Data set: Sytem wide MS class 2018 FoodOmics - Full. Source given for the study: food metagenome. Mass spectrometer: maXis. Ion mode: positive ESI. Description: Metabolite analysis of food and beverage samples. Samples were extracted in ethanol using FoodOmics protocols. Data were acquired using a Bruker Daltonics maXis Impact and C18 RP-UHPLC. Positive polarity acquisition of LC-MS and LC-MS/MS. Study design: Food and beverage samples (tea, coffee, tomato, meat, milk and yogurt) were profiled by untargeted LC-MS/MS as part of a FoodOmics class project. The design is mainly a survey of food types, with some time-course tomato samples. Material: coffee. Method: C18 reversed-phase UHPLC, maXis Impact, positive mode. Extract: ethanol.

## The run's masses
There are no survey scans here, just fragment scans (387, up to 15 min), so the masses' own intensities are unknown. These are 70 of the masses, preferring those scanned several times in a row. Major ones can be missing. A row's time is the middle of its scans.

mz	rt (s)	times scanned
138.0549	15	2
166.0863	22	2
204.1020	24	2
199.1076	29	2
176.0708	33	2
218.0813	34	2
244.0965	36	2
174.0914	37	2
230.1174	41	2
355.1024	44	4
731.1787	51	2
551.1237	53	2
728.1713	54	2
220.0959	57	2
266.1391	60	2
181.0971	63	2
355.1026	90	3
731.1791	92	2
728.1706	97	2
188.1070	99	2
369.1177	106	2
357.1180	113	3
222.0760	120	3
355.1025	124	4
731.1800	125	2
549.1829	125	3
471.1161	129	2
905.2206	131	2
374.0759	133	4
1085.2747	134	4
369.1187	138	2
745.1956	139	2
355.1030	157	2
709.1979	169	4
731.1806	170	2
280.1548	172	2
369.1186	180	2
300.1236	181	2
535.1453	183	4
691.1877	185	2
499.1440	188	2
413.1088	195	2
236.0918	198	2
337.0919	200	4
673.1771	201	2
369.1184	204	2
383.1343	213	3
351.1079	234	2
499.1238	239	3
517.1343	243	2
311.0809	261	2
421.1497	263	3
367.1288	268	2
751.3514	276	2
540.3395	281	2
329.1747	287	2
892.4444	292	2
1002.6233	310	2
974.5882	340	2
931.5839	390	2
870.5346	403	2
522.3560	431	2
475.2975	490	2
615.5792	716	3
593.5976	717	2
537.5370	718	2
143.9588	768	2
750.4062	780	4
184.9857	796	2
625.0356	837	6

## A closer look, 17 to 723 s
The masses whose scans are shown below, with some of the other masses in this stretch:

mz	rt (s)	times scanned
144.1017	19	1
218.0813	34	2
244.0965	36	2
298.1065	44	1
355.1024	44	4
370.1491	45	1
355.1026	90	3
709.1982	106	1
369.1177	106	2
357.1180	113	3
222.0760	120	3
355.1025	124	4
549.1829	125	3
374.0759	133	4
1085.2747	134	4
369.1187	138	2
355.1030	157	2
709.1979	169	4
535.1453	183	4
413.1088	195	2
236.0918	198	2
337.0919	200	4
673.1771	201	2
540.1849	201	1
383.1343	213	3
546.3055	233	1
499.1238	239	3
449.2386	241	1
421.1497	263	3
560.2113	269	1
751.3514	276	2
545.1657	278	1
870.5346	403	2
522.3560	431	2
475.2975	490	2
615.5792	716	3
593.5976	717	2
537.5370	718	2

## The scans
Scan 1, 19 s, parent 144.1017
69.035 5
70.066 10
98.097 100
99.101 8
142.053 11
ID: Best ion formula, uncertain: C7H14NO2+. The call may need more than this one scan. Confidence 0.68.
Peak assignments: 98.097 = C6H12N+

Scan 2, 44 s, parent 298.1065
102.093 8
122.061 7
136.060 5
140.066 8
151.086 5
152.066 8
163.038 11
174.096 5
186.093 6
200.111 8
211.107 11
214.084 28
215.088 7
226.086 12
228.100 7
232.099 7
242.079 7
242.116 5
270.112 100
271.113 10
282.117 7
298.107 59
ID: Reads as metal adduct ion. Confidence 0.55.

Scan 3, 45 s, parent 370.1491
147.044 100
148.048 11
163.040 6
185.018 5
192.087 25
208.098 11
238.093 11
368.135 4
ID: C17H24NO8+; most likely C17H23NO8 as [M+H]+. No structure assigned. Confidence 0.87.
Ranked candidates for C17H23NO8 [M+H]+: O=C(C=Cc1ccc(O)cc1)NCCOC1OC(CO)C(O)C(O)C1O (in silico), p=11% | O=C(C=Cc1ccc(OC2OC(CO)C(O)C(O)C2O)cc1)NCCO (in silico), p=8% | something else, p=81%
Peak assignments: 147.044 = C9H7O2+ | 192.087 = C7H14NO5+ | 238.093 = C8H16NO7+

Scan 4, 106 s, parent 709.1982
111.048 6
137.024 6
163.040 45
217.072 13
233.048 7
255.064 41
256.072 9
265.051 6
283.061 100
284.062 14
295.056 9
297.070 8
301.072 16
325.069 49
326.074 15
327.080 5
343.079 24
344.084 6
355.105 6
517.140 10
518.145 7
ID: C32H37O18+; most likely C32H36O18 as [M+H]+. No structure assigned.

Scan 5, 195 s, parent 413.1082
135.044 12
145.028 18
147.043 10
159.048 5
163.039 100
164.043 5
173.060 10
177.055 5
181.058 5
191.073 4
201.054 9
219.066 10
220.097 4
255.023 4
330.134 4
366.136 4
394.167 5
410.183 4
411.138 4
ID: C18H21O11+; most likely C18H20O11 as [M+H]+. No structure assigned. Confidence 0.90.
Peak assignments: 135.044 = C8H7O2+ | 145.028 = C9H5O2+ | 147.043 = C9H7O2+ | 173.060 = C11H9O2+ | 177.055 = C10H9O3+ | 201.054 = C12H9O3+ | 219.066 = C12H11O4+

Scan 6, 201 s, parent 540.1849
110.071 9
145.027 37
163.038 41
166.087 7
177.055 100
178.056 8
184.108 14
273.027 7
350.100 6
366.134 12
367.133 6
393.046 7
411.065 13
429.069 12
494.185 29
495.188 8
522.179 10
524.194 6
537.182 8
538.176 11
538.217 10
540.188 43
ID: By mass alone: 166.087 C9H12NO2+, 110.071 C5H8N3+.

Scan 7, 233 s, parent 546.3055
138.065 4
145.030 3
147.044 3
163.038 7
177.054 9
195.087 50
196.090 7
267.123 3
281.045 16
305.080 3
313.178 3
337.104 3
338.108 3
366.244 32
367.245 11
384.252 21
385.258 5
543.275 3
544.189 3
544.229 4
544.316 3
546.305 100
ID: Mass differences fit C6H10O5 to 384.252, C6H12O6 to 366.244.

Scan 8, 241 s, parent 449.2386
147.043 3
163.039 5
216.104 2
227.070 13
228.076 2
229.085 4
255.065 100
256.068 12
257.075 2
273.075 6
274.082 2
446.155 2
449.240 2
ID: Best ion formula, uncertain: C20H34N4NaO6+. Another ion of the same compound would help confirm this. Much of the strong signal is not assigned to this ion.

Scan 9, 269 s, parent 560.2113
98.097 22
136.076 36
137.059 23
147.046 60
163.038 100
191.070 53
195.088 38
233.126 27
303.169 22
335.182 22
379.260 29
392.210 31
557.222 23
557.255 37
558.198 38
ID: By mass alone: 136.076 C8H10NO+, 98.097 C6H12N+. Often a marker: 136.076 (tyrosine immonium); isomers are possible.

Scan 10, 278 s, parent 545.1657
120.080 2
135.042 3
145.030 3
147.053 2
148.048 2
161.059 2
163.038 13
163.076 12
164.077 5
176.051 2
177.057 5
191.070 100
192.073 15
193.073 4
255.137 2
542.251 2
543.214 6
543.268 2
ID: C27H29O12+; most likely C27H28O12 as [M+H]+. No structure assigned. A better scan would help confirm this. Confidence 0.90.
Ranked candidates for C27H28O12 [M+H]+: COc1ccc(C=CC(=O)OC2C(O)CC(O)(C(=O)O)CC2OC(=O)C=Cc2ccc(O)c(O)c2)cc1OC (in silico), p=6% | COc1ccc(C=CC(=O)OC2CC(O)(C(=O)O)CC(O)C2OC(=O)C=Cc2ccc(O)c(OC)c2)cc1O, p=5% | something else, p=89%
Peak assignments: 163.076 = C10H11O2+ | 191.070 = C11H11O3+

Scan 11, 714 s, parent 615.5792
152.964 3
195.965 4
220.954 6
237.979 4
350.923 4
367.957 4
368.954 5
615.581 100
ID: Ion formula C38H76N2NaO2+; adduct and structure open. Another ion of the same compound would help confirm this.

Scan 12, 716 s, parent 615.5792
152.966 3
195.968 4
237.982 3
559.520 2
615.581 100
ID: Ion formula C38H76N2NaO2+; adduct and structure open. Another ion of the same compound would help confirm this.

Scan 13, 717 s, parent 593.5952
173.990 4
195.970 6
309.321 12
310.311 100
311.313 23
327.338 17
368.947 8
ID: Best ion formula, uncertain: C38H77N2O2+. A better scan would help confirm this. Confidence 0.52.
Ranked candidates for C38H76N2O2 [M+H]+: CCCCCCCCCCCCCCCCCC(=O)NCCNC(=O)CCCCCCCCCCCCCCCCC, p=33% | something else, p=67%
Peak assignments: 310.311 = C20H40NO+

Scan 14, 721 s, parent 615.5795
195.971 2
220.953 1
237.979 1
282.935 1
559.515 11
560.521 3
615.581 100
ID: Ion formula C38H76N2NaO2+; adduct and structure open. Another ion of the same compound would help confirm this.

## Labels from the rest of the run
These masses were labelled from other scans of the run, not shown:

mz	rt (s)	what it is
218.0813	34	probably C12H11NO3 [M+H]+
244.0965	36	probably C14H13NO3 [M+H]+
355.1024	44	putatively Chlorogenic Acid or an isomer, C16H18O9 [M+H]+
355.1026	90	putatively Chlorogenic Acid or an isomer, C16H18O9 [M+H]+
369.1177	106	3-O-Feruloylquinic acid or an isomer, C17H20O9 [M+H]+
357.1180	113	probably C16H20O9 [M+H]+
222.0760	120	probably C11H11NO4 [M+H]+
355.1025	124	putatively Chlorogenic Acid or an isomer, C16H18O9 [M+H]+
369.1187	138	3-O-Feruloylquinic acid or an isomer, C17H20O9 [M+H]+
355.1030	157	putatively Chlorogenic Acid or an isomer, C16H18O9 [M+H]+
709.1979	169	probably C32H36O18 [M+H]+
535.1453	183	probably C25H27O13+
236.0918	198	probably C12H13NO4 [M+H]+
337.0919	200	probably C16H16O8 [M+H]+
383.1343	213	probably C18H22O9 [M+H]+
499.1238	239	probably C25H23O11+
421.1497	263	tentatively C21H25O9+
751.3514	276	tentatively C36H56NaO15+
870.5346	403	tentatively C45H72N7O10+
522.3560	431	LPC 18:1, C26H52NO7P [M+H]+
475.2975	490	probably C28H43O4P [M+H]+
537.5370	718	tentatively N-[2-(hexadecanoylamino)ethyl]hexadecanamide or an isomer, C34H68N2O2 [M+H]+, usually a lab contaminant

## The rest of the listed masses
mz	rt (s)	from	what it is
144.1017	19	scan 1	tentatively C7H14NO2+
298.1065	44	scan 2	probably a metal adduct ion
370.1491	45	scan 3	probably C17H23NO8 [M+H]+
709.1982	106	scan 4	probably C32H36O18 [M+H]+
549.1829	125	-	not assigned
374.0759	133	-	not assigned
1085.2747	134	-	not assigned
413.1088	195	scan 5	probably C18H20O11 [M+H]+
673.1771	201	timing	probably [2M+H]+ of the molecule that gives 337.0919 (C16H16O8)
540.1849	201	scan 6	not assigned
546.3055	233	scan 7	not assigned
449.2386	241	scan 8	tentatively C20H34N4NaO6+ (the spectrum may be mixed)
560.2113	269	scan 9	not assigned
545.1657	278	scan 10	probably C27H28O12 [M+H]+
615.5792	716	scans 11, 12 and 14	probably C38H76N2NaO2+
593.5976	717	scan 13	tentatively C38H77N2O2+

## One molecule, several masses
- At 200 s, 2 masses probably come from one molecule, C16H16O8: 337.0919 [M+H]+ and 673.1771 [2M+H]+.